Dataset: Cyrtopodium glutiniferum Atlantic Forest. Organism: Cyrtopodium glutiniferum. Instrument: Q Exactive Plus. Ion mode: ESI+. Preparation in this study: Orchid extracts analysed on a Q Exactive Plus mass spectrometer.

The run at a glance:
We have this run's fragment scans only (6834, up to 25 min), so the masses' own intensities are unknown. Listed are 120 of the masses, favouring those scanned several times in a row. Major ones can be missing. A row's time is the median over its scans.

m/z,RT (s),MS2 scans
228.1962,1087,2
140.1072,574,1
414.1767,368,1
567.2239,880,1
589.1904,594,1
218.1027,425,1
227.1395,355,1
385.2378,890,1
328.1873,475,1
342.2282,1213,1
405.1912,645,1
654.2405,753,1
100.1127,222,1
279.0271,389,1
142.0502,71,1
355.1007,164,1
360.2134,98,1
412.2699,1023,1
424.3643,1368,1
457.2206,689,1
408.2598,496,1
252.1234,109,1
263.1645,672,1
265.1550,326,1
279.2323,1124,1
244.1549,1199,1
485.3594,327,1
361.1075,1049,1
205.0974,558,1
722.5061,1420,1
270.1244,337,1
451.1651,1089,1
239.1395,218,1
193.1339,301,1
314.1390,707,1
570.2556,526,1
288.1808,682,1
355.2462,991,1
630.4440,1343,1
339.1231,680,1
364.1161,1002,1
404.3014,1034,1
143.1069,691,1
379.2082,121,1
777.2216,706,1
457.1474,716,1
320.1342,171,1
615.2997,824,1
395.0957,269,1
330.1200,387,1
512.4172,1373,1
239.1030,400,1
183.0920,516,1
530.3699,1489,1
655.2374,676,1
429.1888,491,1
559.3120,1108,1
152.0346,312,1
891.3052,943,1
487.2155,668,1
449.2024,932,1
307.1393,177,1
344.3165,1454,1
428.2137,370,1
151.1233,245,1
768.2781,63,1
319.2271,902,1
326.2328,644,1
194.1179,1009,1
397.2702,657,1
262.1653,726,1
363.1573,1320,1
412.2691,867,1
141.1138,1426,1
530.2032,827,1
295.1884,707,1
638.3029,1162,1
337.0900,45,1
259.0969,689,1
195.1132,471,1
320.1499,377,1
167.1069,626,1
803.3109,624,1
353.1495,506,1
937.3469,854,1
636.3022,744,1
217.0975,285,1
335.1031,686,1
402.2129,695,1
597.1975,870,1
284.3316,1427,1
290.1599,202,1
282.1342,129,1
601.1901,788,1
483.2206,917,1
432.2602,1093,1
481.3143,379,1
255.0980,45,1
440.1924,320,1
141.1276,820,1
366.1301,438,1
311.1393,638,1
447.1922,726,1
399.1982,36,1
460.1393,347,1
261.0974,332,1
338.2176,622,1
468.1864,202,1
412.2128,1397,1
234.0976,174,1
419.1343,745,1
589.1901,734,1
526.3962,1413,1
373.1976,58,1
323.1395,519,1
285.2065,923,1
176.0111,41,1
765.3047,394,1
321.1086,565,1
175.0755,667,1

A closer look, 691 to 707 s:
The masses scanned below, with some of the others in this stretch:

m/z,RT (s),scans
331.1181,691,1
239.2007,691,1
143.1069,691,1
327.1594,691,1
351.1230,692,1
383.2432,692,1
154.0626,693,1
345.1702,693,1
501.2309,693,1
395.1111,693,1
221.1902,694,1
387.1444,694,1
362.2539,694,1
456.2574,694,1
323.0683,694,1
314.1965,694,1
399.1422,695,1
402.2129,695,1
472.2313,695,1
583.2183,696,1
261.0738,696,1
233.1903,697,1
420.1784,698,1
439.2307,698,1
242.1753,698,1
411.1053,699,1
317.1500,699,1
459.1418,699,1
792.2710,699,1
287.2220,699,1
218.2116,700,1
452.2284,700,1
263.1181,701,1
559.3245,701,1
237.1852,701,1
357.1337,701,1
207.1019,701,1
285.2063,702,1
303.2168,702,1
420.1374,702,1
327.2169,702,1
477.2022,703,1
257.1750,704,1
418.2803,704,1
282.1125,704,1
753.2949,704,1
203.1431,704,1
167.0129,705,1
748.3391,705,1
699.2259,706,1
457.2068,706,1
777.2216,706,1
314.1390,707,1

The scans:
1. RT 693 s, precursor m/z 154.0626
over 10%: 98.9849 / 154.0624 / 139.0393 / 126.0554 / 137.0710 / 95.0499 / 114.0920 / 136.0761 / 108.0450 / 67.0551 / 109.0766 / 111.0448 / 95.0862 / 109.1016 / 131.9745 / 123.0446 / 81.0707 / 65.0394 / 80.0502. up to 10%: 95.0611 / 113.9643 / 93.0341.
Small ions: 139.0393 C7H7O3+, 126.0554 C6H8NO2+, 123.0446 C7H7O2+, 111.0448 C6H7O2+, 108.0450 C6H6NO+, 95.0611 C5H7N2+, 95.0499 C6H7O+, 93.0341 C6H5O+, 81.0707 C6H9+, 80.0502 C5H6N+.

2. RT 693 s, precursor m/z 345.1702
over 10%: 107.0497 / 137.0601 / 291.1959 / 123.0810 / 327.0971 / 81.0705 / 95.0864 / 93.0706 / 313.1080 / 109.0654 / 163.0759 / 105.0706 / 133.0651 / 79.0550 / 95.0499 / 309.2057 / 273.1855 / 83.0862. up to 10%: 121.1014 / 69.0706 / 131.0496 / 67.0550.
Ion C20H25O5+, likely [M+H]+ of C20H24O5; structure open.
Peak assignments:
  67.0550: C5H7+
  69.0706: C5H9+
  79.0550: C6H7+
  81.0705: C6H9+
  83.0862: C6H11+
  93.0706: C7H9+
  95.0499: C6H7O+
  95.0864: C7H11+
  105.0706: C8H9+
  107.0497: C7H7O+
  109.0654: C7H9O+
  121.1014: C9H13+
  123.0810: C8H11O+
  131.0496: C9H7O+
  133.0651: C9H9O+
  137.0601: C8H9O2+
  163.0759: C10H11O2+ (C10H14O3 lost)
  273.1855: C18H25O2+ (C2O3 lost)

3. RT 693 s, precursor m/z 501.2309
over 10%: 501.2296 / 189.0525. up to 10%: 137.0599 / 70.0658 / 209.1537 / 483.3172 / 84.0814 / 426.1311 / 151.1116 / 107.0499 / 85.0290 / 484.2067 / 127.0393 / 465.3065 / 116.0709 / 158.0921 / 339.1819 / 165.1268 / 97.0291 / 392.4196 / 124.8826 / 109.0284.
Precursor loses NH3 to 484.2067. Small ions: 127.0393 C6H7O3+, 116.0709 C5H10NO2+, 107.0499 C7H7O+, 97.0291 C5H5O2+, 85.0290 C4H5O2+, 84.0814 C5H10N+, 70.0658 C4H8N+.

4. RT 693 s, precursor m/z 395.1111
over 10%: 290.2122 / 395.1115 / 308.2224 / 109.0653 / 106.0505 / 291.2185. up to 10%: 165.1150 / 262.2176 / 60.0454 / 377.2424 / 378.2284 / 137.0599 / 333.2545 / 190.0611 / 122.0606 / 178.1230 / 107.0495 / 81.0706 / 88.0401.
Composition C17H24KO8+; not identified further. Another ion of the same compound would help confirm this. Some main peaks are unassigned, so the spectrum may be mixed.

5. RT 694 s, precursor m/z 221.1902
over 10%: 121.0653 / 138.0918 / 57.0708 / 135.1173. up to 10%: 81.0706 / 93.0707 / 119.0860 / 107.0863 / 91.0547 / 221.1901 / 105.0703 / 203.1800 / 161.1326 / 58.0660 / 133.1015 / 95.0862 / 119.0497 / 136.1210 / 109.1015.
Composition C15H25O+; not identified further.
Peak assignments:
  57.0708: C4H9+ (C11H16O lost)
  81.0706: C6H9+ (C9H16O lost)
  91.0547: C7H7+ (C8H18O lost)
  93.0707: C7H9+ (C8H16O lost)
  105.0703: C8H9+ (C7H16O lost)
  107.0863: C8H11+ (C7H14O lost)
  119.0860: C9H11+ (C6H14O lost)
  121.0653: C8H9O+ (C7H16 lost)
  135.1173: C10H15+ (C5H10O lost)
  203.1800: C15H23+ (H2O lost)
  221.1901: precursor

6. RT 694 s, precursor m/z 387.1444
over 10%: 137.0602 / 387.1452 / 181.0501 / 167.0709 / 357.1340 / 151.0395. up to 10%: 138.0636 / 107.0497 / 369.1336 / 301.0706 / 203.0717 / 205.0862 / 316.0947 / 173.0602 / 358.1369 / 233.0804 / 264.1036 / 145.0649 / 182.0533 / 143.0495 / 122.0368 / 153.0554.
Composition C21H23O7+; not identified further.
Peak assignments:
  107.0497: C7H7O+
  137.0602: C8H9O2+
  145.0649: C10H9O+
  151.0395: C8H7O3+
  167.0709: C9H11O3+
  173.0602: C11H9O2+
  181.0501: C9H9O4+
  203.0717: C12H11O3+ (C9H12O4 lost)
  205.0862: C12H13O3+ (C9H10O4 lost)
  357.1340: C20H21O6+ (CH2O lost)
  387.1452: precursor

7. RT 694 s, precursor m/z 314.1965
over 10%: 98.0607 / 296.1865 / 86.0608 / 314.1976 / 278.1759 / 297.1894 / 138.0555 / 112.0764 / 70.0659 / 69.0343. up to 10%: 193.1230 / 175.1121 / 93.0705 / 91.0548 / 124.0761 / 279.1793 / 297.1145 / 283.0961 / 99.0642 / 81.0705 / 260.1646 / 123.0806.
Ion C16H28NO5+, likely [M+H]+ of C16H27NO5; structure open.
Peak assignments:
  69.0343: C4H5O+
  70.0659: C4H8N+
  81.0705: C6H9+
  86.0608: C4H8NO+
  91.0548: C7H7+
  93.0705: C7H9+
  98.0607: C5H8NO+
  112.0764: C6H10NO+
  123.0806: C8H11O+ (C8H17NO4 lost)
  124.0761: C7H10NO+ (C9H18O4 lost)
  138.0555: C7H8NO2+ (C9H20O3 lost)
  193.1230: C12H17O2+ (C4H11NO3 lost)
  278.1759: C16H24NO3+ (2 H2O lost)
  296.1865: C16H26NO4+ (H2O lost)
  314.1976: precursor

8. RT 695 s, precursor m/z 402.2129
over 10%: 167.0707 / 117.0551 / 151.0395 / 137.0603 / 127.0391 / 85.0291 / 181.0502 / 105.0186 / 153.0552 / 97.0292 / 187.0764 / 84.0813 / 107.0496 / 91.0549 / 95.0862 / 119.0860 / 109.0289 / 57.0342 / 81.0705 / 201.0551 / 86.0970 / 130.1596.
Composition C19H32NO8+; not identified further.
Peak assignments:
  57.0342: C3H5O+
  81.0705: C6H9+
  85.0291: C4H5O2+
  91.0549: C7H7+
  95.0862: C7H11+
  97.0292: C5H5O2+
  105.0186: C3H5O4+
  107.0496: C7H7O+
  109.0289: C6H5O2+
  117.0551: C5H9O3+
  119.0860: C9H11+
  127.0391: C6H7O3+
  137.0603: C8H9O2+
  151.0395: C8H7O3+
  153.0552: C8H9O3+
  167.0707: C9H11O3+
  181.0502: C9H9O4+
  187.0764: C12H11O2+
  201.0551: C12H9O3+

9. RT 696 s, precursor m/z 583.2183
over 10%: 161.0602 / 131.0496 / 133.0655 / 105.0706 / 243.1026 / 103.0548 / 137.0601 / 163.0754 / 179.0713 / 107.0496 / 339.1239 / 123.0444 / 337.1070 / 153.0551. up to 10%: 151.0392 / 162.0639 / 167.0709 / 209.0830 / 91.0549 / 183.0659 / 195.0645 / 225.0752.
Composition C31H35O11+; not identified further.
Peak assignments:
  91.0549: C7H7+
  103.0548: C8H7+
  105.0706: C8H9+
  107.0496: C7H7O+
  123.0444: C7H7O2+
  131.0496: C9H7O+
  133.0655: C9H9O+
  137.0601: C8H9O2+
  151.0392: C8H7O3+
  153.0551: C8H9O3+
  161.0602: C10H9O2+
  163.0754: C10H11O2+
  167.0709: C9H11O3+
  179.0713: C10H11O3+
  183.0659: C9H11O4+
  243.1026: C15H15O3+
  339.1239: C20H19O5+

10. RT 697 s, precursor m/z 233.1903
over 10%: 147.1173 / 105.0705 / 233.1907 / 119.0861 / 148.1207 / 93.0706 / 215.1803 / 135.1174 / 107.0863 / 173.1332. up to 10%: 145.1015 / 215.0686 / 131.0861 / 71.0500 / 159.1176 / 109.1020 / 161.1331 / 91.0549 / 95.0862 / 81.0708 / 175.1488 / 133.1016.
Composition C16H25O+; not identified further.
Peak assignments:
  71.0500: C4H7O+ (C12H18 lost)
  81.0708: C6H9+ (C10H16O lost)
  91.0549: C7H7+ (C9H18O lost)
  93.0706: C7H9+ (C9H16O lost)
  95.0862: C7H11+ (C9H14O lost)
  105.0705: C8H9+ (C8H16O lost)
  107.0863: C8H11+ (C8H14O lost)
  109.1020: C8H13+ (C8H12O lost)
  119.0861: C9H11+ (C7H14O lost)
  131.0861: C10H11+ (C6H14O lost)
  133.1016: C10H13+ (C6H12O lost)
  135.1174: C10H15+ (C6H10O lost)
  145.1015: C11H13+ (C5H12O lost)
  147.1173: C11H15+ (C5H10O lost)
  159.1176: C12H15+ (C4H10O lost)
  161.1331: C12H17+ (C4H8O lost)
  173.1332: C13H17+ (C3H8O lost)
  175.1488: C13H19+ (C3H6O lost)
  215.1803: C16H23+ (H2O lost)
  233.1907: precursor

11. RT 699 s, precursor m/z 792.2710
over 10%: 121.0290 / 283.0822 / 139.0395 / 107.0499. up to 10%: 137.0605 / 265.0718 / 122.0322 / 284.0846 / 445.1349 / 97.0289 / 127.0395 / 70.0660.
Ion C37H46NO18+, likely [M+NH4]+ of C37H42O18; structure open.
Peak assignments:
  97.0289: C5H5O2+
  107.0499: C7H7O+
  121.0290: C7H5O2+
  137.0605: C8H9O2+
  139.0395: C7H7O3+
  265.0718: C13H13O6+
  283.0822: C13H15O7+

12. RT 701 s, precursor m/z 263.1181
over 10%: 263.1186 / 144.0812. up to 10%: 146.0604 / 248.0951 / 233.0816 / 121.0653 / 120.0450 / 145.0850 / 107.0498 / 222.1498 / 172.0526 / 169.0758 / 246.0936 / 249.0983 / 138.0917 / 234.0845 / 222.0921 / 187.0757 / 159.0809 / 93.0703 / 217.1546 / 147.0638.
Ion C17H15N2O+, likely [M+H]+ of C17H14N2O; structure open.
Possible structures for C17H14N2O [M+H]+ (probability):
  2-(4,9-dihydro-3H-pyrido[3,4-b]indol-1-yl)phenol, Oc1ccccc1C1=NCCc2c1[nH]c1ccccc21 (18%)
  Oc1ccc(C2=NCCc3c2[nH]c2ccccc32)cc1 (in silico) (9%)
  none of these (73%)
Peak assignments:
  93.0703: C7H9+ (C10H6N2O lost)
  107.0498: C7H7O+ (C10H8N2 lost)
  120.0450: C7H6NO+ (C10H9N lost)
  121.0653: C8H9O+ (C9H6N2 lost)
  144.0812: C10H10N+ (C7H5NO lost)
  146.0604: C9H8NO+ (C8H7N lost)
  159.0809: C11H11O+ (C6H4N2 lost)
  222.0921: C15H12NO+ (C2H3N lost)
  248.0951: C16H12N2O+•
  263.1186: precursor

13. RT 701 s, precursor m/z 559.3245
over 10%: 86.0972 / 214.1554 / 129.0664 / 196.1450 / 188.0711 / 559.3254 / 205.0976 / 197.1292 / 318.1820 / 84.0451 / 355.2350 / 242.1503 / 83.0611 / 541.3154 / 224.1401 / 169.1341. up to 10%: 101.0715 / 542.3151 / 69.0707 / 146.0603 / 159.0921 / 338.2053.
Ion C28H43N6O6+, likely [M+H]+ of C28H42N6O6; structure open.
Peak assignments:
  69.0707: C5H9+
  83.0611: C4H7N2+
  84.0451: C4H6NO+
  86.0972: C5H12N+
  101.0715: C4H9N2O+
  129.0664: C5H9N2O2+
  146.0603: C9H8NO+
  159.0921: C10H11N2+
  169.1341: C9H17N2O+
  188.0711: C11H10NO2+
  196.1450: C10H18N3O+
  197.1292: C10H17N2O2+
  205.0976: C11H13N2O2+
  214.1554: C10H20N3O2+
  224.1401: C11H18N3O2+
  242.1503: C11H20N3O3+
  318.1820: C17H24N3O3+
  338.2053: C12H28N5O6+
  355.2350: C17H31N4O4+
  541.3154: C28H41N6O5+ (H2O lost)
  559.3254: precursor

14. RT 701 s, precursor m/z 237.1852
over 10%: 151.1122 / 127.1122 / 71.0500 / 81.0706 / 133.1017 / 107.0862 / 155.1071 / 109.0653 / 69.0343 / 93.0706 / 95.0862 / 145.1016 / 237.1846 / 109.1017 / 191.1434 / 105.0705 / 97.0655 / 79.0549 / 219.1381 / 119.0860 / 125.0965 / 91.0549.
Composition C15H25O2+; not identified further.
Peak assignments:
  69.0343: C4H5O+ (C11H20O lost)
  71.0500: C4H7O+ (C11H18O lost)
  79.0549: C6H7+ (C9H18O2 lost)
  81.0706: C6H9+ (C9H16O2 lost)
  91.0549: C7H7+ (C8H18O2 lost)
  93.0706: C7H9+ (C8H16O2 lost)
  95.0862: C7H11+ (C8H14O2 lost)
  97.0655: C6H9O+ (C9H16O lost)
  105.0705: C8H9+ (C7H16O2 lost)
  107.0862: C8H11+ (C7H14O2 lost)
  109.0653: C7H9O+ (C8H16O lost)
  109.1017: C8H13+ (C7H12O2 lost)
  119.0860: C9H11+ (C6H14O2 lost)
  125.0965: C8H13O+ (C7H12O lost)
  127.1122: C8H15O+ (C7H10O lost)
  133.1017: C10H13+ (C5H12O2 lost)
  151.1122: C10H15O+ (C5H10O lost)
  155.1071: C9H15O2+ (C6H10 lost)
  191.1434: C13H19O+ (C2H6O lost)
  237.1846: precursor

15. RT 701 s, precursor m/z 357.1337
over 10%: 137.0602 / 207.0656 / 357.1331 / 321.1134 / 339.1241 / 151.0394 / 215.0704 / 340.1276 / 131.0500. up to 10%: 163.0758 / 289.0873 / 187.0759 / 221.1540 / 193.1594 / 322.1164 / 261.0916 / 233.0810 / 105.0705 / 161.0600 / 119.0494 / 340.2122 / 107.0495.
Composition C20H21O6+; not identified further.
Peak assignments:
  105.0705: C8H9+
  107.0495: C7H7O+
  119.0494: C8H7O+
  131.0500: C9H7O+
  137.0602: C8H9O2+
  151.0394: C8H7O3+
  161.0600: C10H9O2+ (C10H12O4 lost)
  163.0758: C10H11O2+ (C10H10O4 lost)
  187.0759: C12H11O2+ (C8H10O4 lost)
  207.0656: C11H11O4+ (C9H10O2 lost)
  215.0704: C13H11O3+ (C7H10O3 lost)
  233.0810: C13H13O4+ (C7H8O2 lost)
  261.0916: C18H13O2+
  289.0873: C19H13O3+
  321.1134: C20H17O4+ (2 H2O lost)
  339.1241: C20H19O5+ (H2O lost)
  357.1331: precursor

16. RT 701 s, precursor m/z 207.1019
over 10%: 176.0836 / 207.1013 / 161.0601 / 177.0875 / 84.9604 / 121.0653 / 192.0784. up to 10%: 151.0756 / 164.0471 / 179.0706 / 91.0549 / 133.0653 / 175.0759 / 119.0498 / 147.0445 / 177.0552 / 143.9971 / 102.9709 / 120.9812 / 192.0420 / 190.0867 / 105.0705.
Composition C12H15O3+; not identified further.
Peak assignments:
  91.0549: C7H7+ (C5H8O3 lost)
  105.0705: C8H9+ (C4H6O3 lost)
  119.0498: C8H7O+ (C4H8O2 lost)
  121.0653: C8H9O+ (C4H6O2 lost)
  133.0653: C9H9O+ (C3H6O2 lost)
  147.0445: C9H7O2+ (C3H8O lost)
  151.0756: C9H11O2+ (C3H4O lost)
  161.0601: C10H9O2+ (C2H6O lost)
  175.0759: C11H11O2+ (CH4O lost)
  176.0836: C11H12O2+•
  177.0552: C10H9O3+ (C2H6 lost)
  179.0706: C10H11O3+ (C2H4 lost)
  192.0784: C11H12O3+•
  207.1013: precursor

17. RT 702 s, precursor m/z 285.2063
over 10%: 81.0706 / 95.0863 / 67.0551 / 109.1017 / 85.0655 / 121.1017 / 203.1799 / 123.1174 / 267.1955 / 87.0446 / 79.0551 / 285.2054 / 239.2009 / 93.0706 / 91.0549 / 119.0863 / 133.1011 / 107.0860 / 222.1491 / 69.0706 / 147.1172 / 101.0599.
Composition C16H29O4+; not identified further.
Peak assignments:
  67.0551: C5H7+
  69.0706: C5H9+
  79.0551: C6H7+
  81.0706: C6H9+
  85.0655: C5H9O+
  87.0446: C4H7O2+ (C12H22O2 lost)
  91.0549: C7H7+
  93.0706: C7H9+ (C9H20O4 lost)
  95.0863: C7H11+ (C9H18O4 lost)
  101.0599: C5H9O2+ (C11H20O2 lost)
  107.0860: C8H11+ (C8H18O4 lost)
  109.1017: C8H13+ (C8H16O4 lost)
  119.0863: C9H11+
  121.1017: C9H13+ (C7H16O4 lost)
  123.1174: C9H15+ (C7H14O4 lost)
  133.1011: C10H13+
  147.1172: C11H15+
  203.1799: C15H23+
  239.2009: C15H27O2+ (CH2O2 lost)
  285.2054: precursor

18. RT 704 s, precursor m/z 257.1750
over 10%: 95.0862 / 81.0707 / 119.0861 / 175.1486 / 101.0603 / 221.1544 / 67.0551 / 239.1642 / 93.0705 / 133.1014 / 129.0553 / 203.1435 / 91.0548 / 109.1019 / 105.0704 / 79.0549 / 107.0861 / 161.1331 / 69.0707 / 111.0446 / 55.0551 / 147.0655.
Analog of Brassylic acid (O=C(O)CCCCCCCCCCCC(=O)O); mass difference +12.0000, +C. So [M+H]+ of C14H24O4. The link is tentative.
Peak assignments:
  55.0551: C4H7+
  67.0551: C5H7+ (C9H18O4 lost)
  69.0707: C5H9+ (C9H16O4 lost)
  79.0549: C6H7+ (C8H18O4 lost)
  81.0707: C6H9+ (C8H16O4 lost)
  91.0548: C7H7+
  93.0705: C7H9+ (C7H16O4 lost)
  95.0862: C7H11+ (C7H14O4 lost)
  101.0603: C5H9O2+ (C9H16O2 lost)
  105.0704: C8H9+
  107.0861: C8H11+ (C6H14O4 lost)
  109.1019: C8H13+ (C6H12O4 lost)
  119.0861: C9H11+
  133.1014: C10H13+
  161.1331: C12H17+
  175.1486: C13H19+
  203.1435: C14H19O+ (3 H2O lost)
  221.1544: C14H21O2+ (2 H2O lost)

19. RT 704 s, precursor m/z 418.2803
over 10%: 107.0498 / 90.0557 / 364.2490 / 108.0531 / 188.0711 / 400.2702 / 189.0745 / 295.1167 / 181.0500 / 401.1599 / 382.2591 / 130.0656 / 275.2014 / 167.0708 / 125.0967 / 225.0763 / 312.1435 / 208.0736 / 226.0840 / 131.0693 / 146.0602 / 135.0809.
Ion formula probably C21H40NO7+.
Peak assignments:
  90.0557: C3H8NO2+
  107.0498: C7H7O+
  125.0967: C8H13O+
  130.0656: C9H8N+
  135.0809: C9H11O+
  146.0602: C9H8NO+
  167.0708: C9H11O3+
  181.0500: C9H9O4+
  188.0711: C11H10NO2+
  208.0736: C11H12O4+•
  225.0763: C11H13O5+
  226.0840: C11H14O5+•
  275.2014: C18H27O2+
  364.2490: C21H34NO4+ (3 H2O lost)
  400.2702: C21H38NO6+ (H2O lost)

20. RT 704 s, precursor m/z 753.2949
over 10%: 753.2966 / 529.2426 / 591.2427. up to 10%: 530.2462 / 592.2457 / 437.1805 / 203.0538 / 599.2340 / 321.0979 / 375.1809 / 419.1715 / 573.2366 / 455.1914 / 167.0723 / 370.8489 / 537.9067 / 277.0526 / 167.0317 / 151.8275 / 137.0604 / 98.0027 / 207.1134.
Ion C34H50NaO17+, likely [M+Na]+ of C34H50O17; structure open.
Peak assignments:
  203.0538: C6H12NaO6+
  321.0979: C16H17O7+
  375.1809: C19H28NaO6+
  419.1715: C22H27O8+
  437.1805: C20H30NaO9+
  529.2426: C27H38NaO9+
  591.2427: C28H40NaO12+ (C6H10O5 lost)
  599.2340: C26H40NaO14+ (C8H10O3 lost)
  753.2966: precursor

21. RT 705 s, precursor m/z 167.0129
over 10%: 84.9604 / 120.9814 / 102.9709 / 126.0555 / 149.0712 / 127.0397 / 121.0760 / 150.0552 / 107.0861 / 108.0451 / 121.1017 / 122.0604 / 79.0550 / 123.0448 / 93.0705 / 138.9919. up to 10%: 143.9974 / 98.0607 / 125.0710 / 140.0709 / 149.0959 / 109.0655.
Not annotated.

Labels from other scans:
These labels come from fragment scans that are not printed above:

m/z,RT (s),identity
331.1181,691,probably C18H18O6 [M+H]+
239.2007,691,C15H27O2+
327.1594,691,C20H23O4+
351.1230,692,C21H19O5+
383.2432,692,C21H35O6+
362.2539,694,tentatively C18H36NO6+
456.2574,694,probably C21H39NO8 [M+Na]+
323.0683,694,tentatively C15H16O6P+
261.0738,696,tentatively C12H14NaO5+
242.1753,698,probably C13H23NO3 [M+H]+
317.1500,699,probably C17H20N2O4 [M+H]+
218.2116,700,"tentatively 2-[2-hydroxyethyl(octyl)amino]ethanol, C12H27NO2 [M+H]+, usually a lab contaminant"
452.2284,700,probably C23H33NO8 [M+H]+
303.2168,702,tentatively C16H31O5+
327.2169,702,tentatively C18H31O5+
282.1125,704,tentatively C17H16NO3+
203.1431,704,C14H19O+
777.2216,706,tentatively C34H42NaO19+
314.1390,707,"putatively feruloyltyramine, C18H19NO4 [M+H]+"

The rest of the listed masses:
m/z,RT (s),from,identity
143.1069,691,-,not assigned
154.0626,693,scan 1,not assigned
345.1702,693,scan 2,probably C20H24O5 [M+H]+
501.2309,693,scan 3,not assigned
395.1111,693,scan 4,probably C17H24KO8+ (the spectrum may be mixed)
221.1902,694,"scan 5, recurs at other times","C15H25O+ (perhaps background, or a peak's tail)"
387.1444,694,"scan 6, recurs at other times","C21H23O7+ (perhaps background, or a peak's tail)"
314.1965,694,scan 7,probably C16H27NO5 [M+H]+
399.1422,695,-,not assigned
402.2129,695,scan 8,C19H32NO8+
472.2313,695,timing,probably [M+K]+ of the molecule that gives 456.2574 (C21H39NO8)
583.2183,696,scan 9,C31H35O11+
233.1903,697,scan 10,C16H25O+
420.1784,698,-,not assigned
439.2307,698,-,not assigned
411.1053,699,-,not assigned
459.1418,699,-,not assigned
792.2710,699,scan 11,probably C37H42O18 [M+NH4]+
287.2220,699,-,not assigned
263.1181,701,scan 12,probably C17H14N2O [M+H]+
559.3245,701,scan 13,probably C28H42N6O6 [M+H]+
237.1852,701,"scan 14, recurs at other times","C15H25O2+ (perhaps background, or a peak's tail)"
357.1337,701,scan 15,C20H21O6+
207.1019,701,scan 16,C12H15O3+
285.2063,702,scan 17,C16H29O4+
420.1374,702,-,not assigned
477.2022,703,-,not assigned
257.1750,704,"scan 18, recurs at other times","probably C14H24O4 [M+H]+ (perhaps background, or a peak's tail)"
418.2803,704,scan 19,tentatively C21H40NO7+
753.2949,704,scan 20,probably C34H50O17 [M+Na]+
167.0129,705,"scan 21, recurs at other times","not assigned (perhaps background, or a peak's tail)"
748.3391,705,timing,probably [M+NH4]+ of the molecule that gives 753.2949 (C34H50O17)
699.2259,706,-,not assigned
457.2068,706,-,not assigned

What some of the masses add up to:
- At 694 s, 2 masses probably come from one molecule, C21H39NO8: 456.2574 [M+Na]+ and 472.2313 [M+K]+.
- At 704 s, 2 masses probably come from one molecule, C34H50O17: 753.2949 [M+Na]+ and 748.3391 [M+NH4]+.